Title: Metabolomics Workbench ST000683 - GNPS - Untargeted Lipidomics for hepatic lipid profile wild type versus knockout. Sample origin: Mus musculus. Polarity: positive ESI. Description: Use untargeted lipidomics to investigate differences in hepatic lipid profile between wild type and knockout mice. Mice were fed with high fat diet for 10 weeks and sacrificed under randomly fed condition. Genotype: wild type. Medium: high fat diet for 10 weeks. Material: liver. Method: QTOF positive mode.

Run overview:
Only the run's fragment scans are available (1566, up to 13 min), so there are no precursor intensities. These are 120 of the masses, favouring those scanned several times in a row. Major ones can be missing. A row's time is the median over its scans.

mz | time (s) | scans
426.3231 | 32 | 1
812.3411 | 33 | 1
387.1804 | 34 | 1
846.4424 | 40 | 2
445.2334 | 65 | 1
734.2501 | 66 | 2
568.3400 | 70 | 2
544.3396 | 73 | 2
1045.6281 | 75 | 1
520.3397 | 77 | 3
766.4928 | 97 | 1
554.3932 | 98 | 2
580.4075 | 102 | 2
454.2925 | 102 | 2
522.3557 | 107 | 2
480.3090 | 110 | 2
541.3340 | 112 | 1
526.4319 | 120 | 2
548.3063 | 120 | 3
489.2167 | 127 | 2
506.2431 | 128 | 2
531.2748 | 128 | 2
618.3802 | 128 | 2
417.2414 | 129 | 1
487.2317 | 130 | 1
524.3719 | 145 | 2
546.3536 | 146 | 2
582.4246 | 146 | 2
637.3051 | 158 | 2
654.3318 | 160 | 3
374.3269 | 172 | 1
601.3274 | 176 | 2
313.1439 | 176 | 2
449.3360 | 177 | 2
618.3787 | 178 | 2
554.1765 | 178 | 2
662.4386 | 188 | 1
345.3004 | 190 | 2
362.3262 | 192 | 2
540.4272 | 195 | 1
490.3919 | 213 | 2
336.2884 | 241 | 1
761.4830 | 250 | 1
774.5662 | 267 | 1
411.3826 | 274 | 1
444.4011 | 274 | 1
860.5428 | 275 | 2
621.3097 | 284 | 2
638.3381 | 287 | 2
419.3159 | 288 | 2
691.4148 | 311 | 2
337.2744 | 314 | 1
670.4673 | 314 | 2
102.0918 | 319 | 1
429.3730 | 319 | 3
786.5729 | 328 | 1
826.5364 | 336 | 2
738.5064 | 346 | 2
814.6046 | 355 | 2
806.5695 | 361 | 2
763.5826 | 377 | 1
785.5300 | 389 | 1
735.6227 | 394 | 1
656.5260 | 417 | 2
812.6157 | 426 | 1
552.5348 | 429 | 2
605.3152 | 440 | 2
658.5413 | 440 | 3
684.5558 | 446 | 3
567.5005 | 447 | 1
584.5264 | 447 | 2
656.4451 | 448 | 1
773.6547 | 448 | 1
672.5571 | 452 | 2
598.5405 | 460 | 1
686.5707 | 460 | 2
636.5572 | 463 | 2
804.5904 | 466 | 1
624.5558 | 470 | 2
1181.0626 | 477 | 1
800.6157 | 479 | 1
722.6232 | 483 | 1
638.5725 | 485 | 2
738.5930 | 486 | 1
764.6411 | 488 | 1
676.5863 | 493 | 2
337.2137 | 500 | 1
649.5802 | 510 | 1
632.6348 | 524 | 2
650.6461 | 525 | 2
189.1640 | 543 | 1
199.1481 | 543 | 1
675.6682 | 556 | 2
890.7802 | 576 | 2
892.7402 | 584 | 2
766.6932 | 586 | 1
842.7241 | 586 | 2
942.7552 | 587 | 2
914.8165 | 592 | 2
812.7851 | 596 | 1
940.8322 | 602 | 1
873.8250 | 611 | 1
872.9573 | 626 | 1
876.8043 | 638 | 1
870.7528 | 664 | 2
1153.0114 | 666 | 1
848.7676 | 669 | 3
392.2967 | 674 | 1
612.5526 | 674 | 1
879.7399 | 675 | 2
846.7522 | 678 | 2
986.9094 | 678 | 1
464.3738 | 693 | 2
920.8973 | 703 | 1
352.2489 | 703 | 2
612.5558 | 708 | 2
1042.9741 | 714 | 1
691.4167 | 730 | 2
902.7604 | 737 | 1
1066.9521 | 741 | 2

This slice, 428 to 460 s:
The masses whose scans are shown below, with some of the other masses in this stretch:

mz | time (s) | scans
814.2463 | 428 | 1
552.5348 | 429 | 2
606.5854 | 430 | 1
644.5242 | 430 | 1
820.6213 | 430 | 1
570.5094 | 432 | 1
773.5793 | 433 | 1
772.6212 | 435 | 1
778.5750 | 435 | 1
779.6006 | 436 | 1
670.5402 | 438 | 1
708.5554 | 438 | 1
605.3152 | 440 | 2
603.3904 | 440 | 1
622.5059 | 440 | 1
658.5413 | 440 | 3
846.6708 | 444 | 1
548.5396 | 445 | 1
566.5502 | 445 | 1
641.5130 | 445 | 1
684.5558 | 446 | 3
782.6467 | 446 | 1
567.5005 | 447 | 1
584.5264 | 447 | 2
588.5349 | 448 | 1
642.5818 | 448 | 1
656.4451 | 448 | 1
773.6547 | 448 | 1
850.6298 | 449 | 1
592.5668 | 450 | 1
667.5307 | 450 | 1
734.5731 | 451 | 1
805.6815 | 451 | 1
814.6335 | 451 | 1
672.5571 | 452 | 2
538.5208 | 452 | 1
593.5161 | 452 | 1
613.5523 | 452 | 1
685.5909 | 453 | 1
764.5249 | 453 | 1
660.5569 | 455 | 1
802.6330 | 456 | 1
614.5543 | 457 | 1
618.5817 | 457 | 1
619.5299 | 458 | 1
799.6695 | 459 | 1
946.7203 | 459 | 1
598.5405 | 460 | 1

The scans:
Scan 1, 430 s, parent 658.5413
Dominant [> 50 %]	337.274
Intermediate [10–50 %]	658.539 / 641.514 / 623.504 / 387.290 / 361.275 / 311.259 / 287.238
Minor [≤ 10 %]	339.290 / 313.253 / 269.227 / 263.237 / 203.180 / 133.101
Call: [M+NH4]+ of DG 38:6, C41H68O5 (rule-based lipid annotation).
Peaks:
- 203.180: C15H23+
- 269.227: C20H29+
- 287.238: C20H31O+
- 311.259: C19H35O3+
- 337.274: C21H37O3+
- 361.275: C23H37O3+
- 387.290: C25H39O3+
- 623.504: C41H67O4+ (H2O + NH3 lost)
- 641.514: C41H69O5+ (NH3 lost)
- 658.539: C41H72NO5+ (precursor)

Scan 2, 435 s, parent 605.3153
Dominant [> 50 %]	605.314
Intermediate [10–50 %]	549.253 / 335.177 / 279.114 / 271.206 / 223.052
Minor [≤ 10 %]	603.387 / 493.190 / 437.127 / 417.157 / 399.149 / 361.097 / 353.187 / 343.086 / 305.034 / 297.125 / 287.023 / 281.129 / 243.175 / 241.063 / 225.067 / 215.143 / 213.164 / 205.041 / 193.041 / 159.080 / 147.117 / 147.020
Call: Formula C33H50O6P2, ion [M+H]+. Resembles Bis (2,4-di-tert-butylphenyl) pentaerythritol diphosphite (CC(C)(C)c1ccc(OP2OCC3(CO2)COP(Oc2ccc(C(C)(C)C)cc2C(C)(C)C)OC3)c(C(C)(C)C)c1) but not peak for peak; possibly an isomer.
Peaks:
- 159.080: C11H11O+
- 213.164: C16H21+
- 215.143: C15H19O+
- 223.052: C11H12O3P+
- 243.175: C17H23O+
- 271.206: C19H27O+
- 279.114: C15H20O3P+
- 335.177: C19H28O3P+
- 605.314: C33H51O6P2+ (precursor)

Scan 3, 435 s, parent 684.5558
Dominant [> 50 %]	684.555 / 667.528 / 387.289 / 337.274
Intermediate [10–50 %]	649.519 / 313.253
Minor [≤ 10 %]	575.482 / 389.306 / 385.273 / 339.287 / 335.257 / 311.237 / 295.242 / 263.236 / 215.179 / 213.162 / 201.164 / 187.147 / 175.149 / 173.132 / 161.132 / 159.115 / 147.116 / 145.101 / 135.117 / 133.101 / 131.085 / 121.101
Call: [M+NH4]+ of DG 18:2_22:5, C43H70O5 (rule-based lipid annotation). Chain lengths come from the fragments; sn-positions and double-bond positions are open.
Peaks:
- 215.179: C16H23+
- 295.242: C22H31+
- 313.253: C22H33O+
- 335.257: C21H35O3+
- 337.274: C21H37O3+
- 339.287: C21H39O3+
- 387.289: C25H39O3+
- 649.519: C43H69O4+ (H2O + NH3 lost)
- 667.528: C43H71O5+ (NH3 lost)
- 684.555: C43H74NO5+ (precursor)

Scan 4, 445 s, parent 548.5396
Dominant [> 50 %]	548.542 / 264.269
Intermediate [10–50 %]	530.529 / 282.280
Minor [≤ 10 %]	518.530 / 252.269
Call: The ion is C36H70NO2+. Likely class: Sphingolipids.
Peaks:
- 252.269: C17H34N+
- 264.269: C18H34N+
- 282.280: C18H36NO+
- 518.530: C35H68NO+ (CH2O lost)
- 530.529: C36H68NO+ (H2O lost)
- 548.542: C36H70NO2+ (precursor)

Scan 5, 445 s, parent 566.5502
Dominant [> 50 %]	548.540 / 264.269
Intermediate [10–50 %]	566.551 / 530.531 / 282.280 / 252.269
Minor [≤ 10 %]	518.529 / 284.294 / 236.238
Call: Level 3: Cer 18:1;O2/18:0 | C36H71NO3 | [M+H]+.
Peaks:
- 252.269: C17H34N+
- 264.269: C18H34N+
- 282.280: C18H36NO+
- 518.529: C35H68NO+ (CH4O2 lost)
- 530.531: C36H68NO+ (2 H2O lost)
- 548.540: C36H70NO2+ (H2O lost)
- 566.551: C36H72NO3+ (precursor)

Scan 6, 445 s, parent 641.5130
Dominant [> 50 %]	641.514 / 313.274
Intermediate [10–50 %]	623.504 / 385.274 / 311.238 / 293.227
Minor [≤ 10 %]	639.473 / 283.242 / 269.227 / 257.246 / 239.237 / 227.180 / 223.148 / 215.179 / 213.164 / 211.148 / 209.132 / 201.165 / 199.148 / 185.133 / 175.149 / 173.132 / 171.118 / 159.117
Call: This mass peaks at the same time as that of scan 1, and the two masses fit one molecule, C41H68O5, as [M+NH4]+ there and [M+H]+ here. That would make the ion C41H69O5+.
Peaks:
- 227.180: C17H23+
- 269.227: C20H29+
- 283.242: C21H31+
- 293.227: C22H29+
- 311.238: C22H31O+
- 313.274: C19H37O3+
- 385.274: C25H37O3+
- 623.504: C41H67O4+ (H2O lost)
- 641.514: C41H69O5+ (precursor)

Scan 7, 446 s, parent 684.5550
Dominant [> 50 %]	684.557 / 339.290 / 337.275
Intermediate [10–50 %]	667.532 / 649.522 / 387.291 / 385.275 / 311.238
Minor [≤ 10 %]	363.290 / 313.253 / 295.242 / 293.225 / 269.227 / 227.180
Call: Lipid: DG 40:7 (C43H70O5, [M+NH4]+). Only the total of carbons and double bonds is known.
Peaks:
- 293.225: C22H29+
- 295.242: C22H31+
- 311.238: C22H31O+
- 313.253: C22H33O+
- 337.275: C21H37O3+
- 339.290: C21H39O3+
- 363.290: C23H39O3+
- 385.275: C25H37O3+
- 387.291: C25H39O3+
- 649.522: C43H69O4+ (H2O + NH3 lost)
- 667.532: C43H71O5+ (NH3 lost)
- 684.557: C43H74NO5+ (precursor)

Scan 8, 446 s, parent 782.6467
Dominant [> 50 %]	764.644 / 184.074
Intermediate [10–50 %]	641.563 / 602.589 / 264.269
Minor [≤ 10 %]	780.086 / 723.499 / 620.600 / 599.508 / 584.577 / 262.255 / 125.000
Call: Formula only (level 4): C46H87NO8, [M+H]+.
Peaks:
- 264.269: C18H34N+
- 584.577: C40H74NO+ (C6H14O7 lost)
- 602.589: C40H76NO2+ (C6H12O6 lost)
- 620.600: C40H78NO3+ (C6H10O5 lost)
- 764.644: C46H86NO7+ (H2O lost)

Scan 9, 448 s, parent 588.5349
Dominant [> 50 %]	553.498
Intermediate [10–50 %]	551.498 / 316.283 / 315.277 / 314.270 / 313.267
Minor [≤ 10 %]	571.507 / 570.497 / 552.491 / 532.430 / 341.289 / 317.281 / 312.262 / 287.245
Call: Elutes with scan 5, and the two masses fit one molecule, C36H71NO3, as [M+H]+ there and [M+Na]+ here. A weak lead: Cer 36:1;O2, C36H71NO3, [M+Na]+. Another ion of the same compound would help confirm this.
Peaks:
- 314.270: C18H36NO3+
- 316.283: C18H38NO3+
- 571.507: C36H68NaO3+ (NH3 lost)

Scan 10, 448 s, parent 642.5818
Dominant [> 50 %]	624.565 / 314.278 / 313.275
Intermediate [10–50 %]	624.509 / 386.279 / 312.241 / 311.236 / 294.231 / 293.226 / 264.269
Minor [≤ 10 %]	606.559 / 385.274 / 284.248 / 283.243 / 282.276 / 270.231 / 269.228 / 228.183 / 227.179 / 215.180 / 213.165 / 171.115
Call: Ion formula probably C42H76NO3+.

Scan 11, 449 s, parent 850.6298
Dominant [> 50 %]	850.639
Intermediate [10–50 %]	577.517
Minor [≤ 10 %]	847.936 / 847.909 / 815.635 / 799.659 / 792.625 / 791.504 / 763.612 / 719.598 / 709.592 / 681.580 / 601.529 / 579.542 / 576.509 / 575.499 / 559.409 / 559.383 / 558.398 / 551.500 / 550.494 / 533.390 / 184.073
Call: Level 4: C49H89NO8P+.
Peaks:
- 184.073: C5H15NO4P+
- 551.500: C35H67O4+
- 559.409: C31H60O6P+
- 575.499: C37H67O4+
- 576.509: C33H71NO4P+
- 577.517: C37H69O4+
- 792.625: C47H87NO6P+ (C2H2O2 lost)
- 850.639: C49H89NO8P+ (precursor)

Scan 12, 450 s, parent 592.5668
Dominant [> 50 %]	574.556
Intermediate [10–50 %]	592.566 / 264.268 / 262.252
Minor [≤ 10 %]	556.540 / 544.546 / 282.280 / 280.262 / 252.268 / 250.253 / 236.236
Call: A weak lead: Cer 38:2;O2, C38H73NO3, [M+H]+.
Peaks:
- 236.236: C16H30N+
- 262.252: C18H32N+
- 264.268: C18H34N+
- 280.262: C18H34NO+
- 574.556: C38H72NO2+ (H2O lost)
- 592.566: C38H74NO3+ (precursor)

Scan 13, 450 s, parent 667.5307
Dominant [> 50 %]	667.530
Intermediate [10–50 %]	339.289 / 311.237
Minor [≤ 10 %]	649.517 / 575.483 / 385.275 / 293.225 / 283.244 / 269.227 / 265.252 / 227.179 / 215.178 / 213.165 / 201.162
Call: This mass peaks at the same time as that of scan 3, and the two masses fit one molecule, C43H70O5, as [M+NH4]+ there and [M+H]+ here. So this ion is probably C43H71O5+.
Peaks:
- 227.179: C17H23+
- 269.227: C20H29+
- 293.225: C22H29+
- 311.237: C22H31O+
- 339.289: C21H39O3+
- 385.275: C25H37O3+
- 649.517: C43H69O4+ (H2O lost)
- 667.530: C43H71O5+ (precursor)

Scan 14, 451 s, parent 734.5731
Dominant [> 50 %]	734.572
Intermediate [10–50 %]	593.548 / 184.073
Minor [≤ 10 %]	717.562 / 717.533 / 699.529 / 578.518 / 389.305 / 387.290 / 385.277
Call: The ion is C40H81NO8P+. Likely class: Glycerophospholipids.
Peaks:
- 184.073: C5H15NO4P+
- 389.305: C25H41O3+
- 593.548: C38H73O4+ (C2H8NO4P lost)
- 734.572: C40H81NO8P+ (precursor)

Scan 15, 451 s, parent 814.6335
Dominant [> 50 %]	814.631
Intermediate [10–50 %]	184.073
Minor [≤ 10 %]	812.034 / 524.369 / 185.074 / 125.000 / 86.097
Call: [M+H]+ of PC 38:2, C46H88NO8P (rule-based lipid annotation).
Peaks:
- 125.000: C2H6O4P+
- 184.073: C5H15NO4P+
- 814.631: C46H89NO8P+ (precursor)

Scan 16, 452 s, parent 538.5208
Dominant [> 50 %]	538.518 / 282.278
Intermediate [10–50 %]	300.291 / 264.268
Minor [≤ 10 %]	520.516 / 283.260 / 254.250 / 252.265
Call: C34H68NO3+; most likely C34H67NO3 as [M+H]+. No structure assigned. Likely class: Fatty Acyls.
Possible structures for C34H67NO3 [M+H]+ (probability):
- 2-(hexadecanoylamino)ethyl hexadecanoate, CCCCCCCCCCCCCCCC(=O)NCCOC(=O)CCCCCCCCCCCCCCC: 0.50
- CCCCCCCCCCCCCCCC(=O)NCCCCCCCCCCCCCCCCCC(=O)O (in silico): 0.03
- other: 0.47
Peaks:
- 264.268: C18H34N+
- 282.278: C18H36NO+
- 300.291: C18H38NO2+
- 538.518: C34H68NO3+ (precursor)

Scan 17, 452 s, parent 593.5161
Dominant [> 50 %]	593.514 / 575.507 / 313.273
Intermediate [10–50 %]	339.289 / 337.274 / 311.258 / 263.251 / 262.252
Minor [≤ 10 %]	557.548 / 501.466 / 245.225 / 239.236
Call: The ion is C37H69O5+. Likely class: Glycerolipids.
Peaks:
- 311.258: C19H35O3+
- 313.273: C19H37O3+
- 337.274: C21H37O3+
- 339.289: C21H39O3+
- 575.507: C37H67O4+ (H2O lost)
- 593.514: C37H69O5+ (precursor)

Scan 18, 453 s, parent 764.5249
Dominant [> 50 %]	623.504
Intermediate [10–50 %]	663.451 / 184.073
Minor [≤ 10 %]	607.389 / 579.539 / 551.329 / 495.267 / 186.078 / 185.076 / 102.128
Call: The ion is C43H75NO8P+. Likely class: Glycerophospholipids.
Peaks:
- 102.128: C6H16N+
- 184.073: C5H15NO4P+
- 623.504: C41H67O4+ (C2H8NO4P lost)
- 663.451: C42H64O4P+

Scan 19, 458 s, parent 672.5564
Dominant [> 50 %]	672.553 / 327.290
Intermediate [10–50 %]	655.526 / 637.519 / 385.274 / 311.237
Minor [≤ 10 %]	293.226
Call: Lipid: DG 17:0_22:6 (C42H70O5, [M+NH4]+). Double-bond positions are not determined.
Peaks:
- 293.226: C22H29+
- 311.237: C22H31O+
- 327.290: C20H39O3+
- 385.274: C25H37O3+
- 637.519: C42H69O4+ (H2O + NH3 lost)
- 655.526: C42H71O5+ (NH3 lost)
- 672.553: C42H74NO5+ (precursor)

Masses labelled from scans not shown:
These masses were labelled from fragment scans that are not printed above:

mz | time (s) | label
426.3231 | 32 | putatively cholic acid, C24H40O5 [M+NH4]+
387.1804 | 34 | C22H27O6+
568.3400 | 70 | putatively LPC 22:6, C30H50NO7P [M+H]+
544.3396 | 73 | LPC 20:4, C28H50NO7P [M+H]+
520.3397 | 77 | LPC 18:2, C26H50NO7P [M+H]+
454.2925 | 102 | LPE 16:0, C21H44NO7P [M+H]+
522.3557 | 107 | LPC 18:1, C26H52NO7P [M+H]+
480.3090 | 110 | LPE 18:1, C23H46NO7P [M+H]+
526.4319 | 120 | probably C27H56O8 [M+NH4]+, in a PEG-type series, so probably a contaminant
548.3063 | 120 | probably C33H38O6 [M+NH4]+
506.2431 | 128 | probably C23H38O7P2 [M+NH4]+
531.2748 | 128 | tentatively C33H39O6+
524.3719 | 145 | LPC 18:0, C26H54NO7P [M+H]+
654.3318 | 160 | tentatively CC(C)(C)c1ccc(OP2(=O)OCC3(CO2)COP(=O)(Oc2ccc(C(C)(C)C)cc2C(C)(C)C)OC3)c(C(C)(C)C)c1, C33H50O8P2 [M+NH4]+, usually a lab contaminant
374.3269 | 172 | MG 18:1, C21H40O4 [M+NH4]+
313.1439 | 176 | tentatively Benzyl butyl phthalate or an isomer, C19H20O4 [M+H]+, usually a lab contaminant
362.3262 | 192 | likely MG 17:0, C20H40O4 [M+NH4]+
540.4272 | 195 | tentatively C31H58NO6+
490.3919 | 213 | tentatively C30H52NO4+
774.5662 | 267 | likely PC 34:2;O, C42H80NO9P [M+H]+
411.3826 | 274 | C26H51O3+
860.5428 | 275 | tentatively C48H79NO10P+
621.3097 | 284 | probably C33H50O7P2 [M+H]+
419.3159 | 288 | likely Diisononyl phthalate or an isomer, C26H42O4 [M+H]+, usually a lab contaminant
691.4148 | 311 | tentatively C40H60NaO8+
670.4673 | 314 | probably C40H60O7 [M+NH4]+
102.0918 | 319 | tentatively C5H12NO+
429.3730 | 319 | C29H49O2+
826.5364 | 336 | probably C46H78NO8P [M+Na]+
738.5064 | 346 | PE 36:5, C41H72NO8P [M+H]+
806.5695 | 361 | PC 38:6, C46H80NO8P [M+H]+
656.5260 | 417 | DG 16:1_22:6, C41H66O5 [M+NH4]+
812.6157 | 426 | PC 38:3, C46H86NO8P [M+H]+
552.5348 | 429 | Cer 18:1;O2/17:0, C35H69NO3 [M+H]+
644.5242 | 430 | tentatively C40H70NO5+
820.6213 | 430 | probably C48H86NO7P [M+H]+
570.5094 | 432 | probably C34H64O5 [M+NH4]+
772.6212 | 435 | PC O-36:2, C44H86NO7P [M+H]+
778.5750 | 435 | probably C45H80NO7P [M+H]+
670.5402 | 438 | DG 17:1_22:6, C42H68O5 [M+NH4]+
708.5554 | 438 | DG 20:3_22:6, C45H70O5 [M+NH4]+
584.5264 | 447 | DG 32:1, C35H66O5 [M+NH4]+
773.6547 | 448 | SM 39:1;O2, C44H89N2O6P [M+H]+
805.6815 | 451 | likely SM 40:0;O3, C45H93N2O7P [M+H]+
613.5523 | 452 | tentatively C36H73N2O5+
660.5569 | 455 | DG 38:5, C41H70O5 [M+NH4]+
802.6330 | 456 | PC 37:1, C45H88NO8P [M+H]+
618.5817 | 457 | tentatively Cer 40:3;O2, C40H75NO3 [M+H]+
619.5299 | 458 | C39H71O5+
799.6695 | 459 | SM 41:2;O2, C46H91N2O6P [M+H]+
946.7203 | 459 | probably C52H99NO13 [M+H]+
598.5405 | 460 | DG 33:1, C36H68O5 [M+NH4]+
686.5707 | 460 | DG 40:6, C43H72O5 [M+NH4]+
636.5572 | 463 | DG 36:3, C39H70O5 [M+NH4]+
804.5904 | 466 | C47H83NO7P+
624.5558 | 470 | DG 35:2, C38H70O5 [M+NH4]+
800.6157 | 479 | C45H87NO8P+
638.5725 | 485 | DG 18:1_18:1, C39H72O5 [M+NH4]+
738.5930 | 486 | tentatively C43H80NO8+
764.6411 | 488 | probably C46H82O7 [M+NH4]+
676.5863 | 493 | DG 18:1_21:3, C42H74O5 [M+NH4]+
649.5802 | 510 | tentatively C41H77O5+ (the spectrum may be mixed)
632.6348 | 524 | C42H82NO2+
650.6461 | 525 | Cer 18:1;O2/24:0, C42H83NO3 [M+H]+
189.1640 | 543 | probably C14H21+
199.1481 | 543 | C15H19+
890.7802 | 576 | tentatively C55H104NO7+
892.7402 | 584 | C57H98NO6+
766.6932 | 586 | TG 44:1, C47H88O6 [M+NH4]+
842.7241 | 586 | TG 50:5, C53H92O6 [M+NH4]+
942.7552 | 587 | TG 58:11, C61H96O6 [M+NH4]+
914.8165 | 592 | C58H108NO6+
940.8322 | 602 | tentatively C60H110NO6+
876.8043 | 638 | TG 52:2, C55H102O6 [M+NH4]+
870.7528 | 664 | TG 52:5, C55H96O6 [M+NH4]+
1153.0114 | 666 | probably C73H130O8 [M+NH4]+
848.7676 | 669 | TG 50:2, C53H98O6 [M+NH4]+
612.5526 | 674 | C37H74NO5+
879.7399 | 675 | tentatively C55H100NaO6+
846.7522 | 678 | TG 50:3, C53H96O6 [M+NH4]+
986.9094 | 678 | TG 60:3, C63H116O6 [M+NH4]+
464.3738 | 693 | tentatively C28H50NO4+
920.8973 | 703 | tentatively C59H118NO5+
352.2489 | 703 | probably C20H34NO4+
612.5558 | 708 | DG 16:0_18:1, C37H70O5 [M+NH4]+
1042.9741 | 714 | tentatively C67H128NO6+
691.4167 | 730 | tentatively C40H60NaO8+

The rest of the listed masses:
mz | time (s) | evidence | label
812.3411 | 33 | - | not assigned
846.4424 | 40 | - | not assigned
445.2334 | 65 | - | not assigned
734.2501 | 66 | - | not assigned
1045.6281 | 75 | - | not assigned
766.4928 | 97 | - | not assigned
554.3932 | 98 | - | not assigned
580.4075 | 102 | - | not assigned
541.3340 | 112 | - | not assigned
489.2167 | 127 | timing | probably [M+H]+ of the molecule that gives 506.2431 (C23H38O7P2)
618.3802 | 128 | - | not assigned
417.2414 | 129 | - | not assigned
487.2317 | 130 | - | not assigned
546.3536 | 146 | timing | probably [M+Na]+ of the molecule that gives 524.3719 (LPC 18:0)
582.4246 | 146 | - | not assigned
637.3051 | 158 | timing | probably [M+H]+ of the molecule that gives 654.3318 (C33H50O8P2), usually a lab contaminant
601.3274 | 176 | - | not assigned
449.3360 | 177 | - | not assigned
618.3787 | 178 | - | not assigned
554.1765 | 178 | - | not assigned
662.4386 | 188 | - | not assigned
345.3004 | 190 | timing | probably [M+H]+ of the molecule that gives 362.3262 (likely MG 17:0)
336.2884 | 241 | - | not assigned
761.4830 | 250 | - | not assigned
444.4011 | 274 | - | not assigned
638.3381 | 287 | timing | probably [M+NH4]+ of the molecule that gives 621.3097 (C33H50O7P2)
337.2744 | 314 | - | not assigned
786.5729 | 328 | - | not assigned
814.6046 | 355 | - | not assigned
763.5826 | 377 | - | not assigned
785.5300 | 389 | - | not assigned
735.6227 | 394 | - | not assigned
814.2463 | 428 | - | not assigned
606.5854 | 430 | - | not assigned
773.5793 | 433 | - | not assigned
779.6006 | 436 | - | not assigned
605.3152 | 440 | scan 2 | tentatively Bis (2,4-di-tert-butylphenyl) pentaerythritol diphosphite or an isomer, C33H50O6P2 [M+H]+, usually a lab contaminant
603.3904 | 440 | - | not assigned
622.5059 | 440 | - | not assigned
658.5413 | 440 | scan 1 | DG 38:6, C41H68O5 [M+NH4]+
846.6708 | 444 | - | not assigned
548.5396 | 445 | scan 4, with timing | probably [M+H-H2O]+ of the molecule that gives 566.5502 (Cer 18:1;O2/18:0)
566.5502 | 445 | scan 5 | Cer 18:1;O2/18:0, C36H71NO3 [M+H]+
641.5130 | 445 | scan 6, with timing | probably [M+H]+ of the molecule that gives 658.5413 (DG 38:6)
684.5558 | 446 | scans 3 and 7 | DG 18:2_22:5, C43H70O5 [M+NH4]+
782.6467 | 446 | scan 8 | probably C46H87NO8 [M+H]+
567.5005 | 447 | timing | probably [M+H]+ of the molecule that gives 584.5264 (DG 32:1)
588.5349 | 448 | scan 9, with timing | probably [M+Na]+ of the molecule that gives 566.5502 (Cer 18:1;O2/18:0)
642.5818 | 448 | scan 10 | tentatively C42H76NO3+
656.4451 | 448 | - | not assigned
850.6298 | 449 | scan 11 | C49H89NO8P+
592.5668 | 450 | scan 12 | tentatively Cer 38:2;O2, C38H73NO3 [M+H]+
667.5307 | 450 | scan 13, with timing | probably [M+H]+ of the molecule that gives 684.5558 (DG 18:2_22:5)
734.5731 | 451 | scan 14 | C40H81NO8P+
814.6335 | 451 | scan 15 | PC 38:2, C46H88NO8P [M+H]+
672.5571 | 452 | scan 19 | DG 17:0_22:6, C42H70O5 [M+NH4]+
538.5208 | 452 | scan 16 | probably C34H67NO3 [M+H]+
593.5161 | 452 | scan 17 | C37H69O5+
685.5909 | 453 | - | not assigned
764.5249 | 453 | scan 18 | C43H75NO8P+
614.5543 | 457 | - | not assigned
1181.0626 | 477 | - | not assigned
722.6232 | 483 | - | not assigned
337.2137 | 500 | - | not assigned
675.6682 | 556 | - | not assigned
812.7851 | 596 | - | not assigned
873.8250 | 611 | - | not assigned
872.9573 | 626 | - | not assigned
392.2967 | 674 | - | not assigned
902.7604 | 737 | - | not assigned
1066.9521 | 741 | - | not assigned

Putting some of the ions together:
- At 128 s, 2 masses probably come from one molecule, C23H38O7P2: 506.2431 [M+NH4]+ and 489.2167 [M+H]+.
- At 145 s, 2 masses probably come from one molecule, LPC 18:0 (C26H54NO7P): 524.3719 [M+H]+ and 546.3536 [M+Na]+.
- At 160 s, 2 masses probably come from one molecule, tentatively CC(C)(C)c1ccc(OP2(=O)OCC3(CO2)COP(=O)(Oc2ccc(C(C)(C)C)cc2C(C)(C)C)OC3)c(C(C)(C)C)c1 (C33H50O8P2), usually a lab contaminant: 654.3318 [M+NH4]+ and 637.3051 [M+H]+.
- At 192 s, 2 masses probably come from one molecule, likely MG 17:0 (C20H40O4): 362.3262 [M+NH4]+ and 345.3004 [M+H]+.
- At 284 s, 2 masses probably come from one molecule, C33H50O7P2: 621.3097 [M+H]+ and 638.3381 [M+NH4]+.
- At 440 s, 2 masses probably come from one molecule, DG 38:6 (C41H68O5): 658.5413 [M+NH4]+ and 641.5130 [M+H]+.
- At 445 s, 3 masses probably come from one molecule, Cer 18:1;O2/18:0 (C36H71NO3): 566.5502 [M+H]+, 588.5349 [M+Na]+ and 548.5396 [M+H-H2O]+.
- At 446 s, 2 masses probably come from one molecule, DG 18:2_22:5 (C43H70O5): 684.5558 [M+NH4]+ and 667.5307 [M+H]+.
- At 447 s, 2 masses probably come from one molecule, DG 32:1 (C35H66O5): 584.5264 [M+NH4]+ and 567.5005 [M+H]+.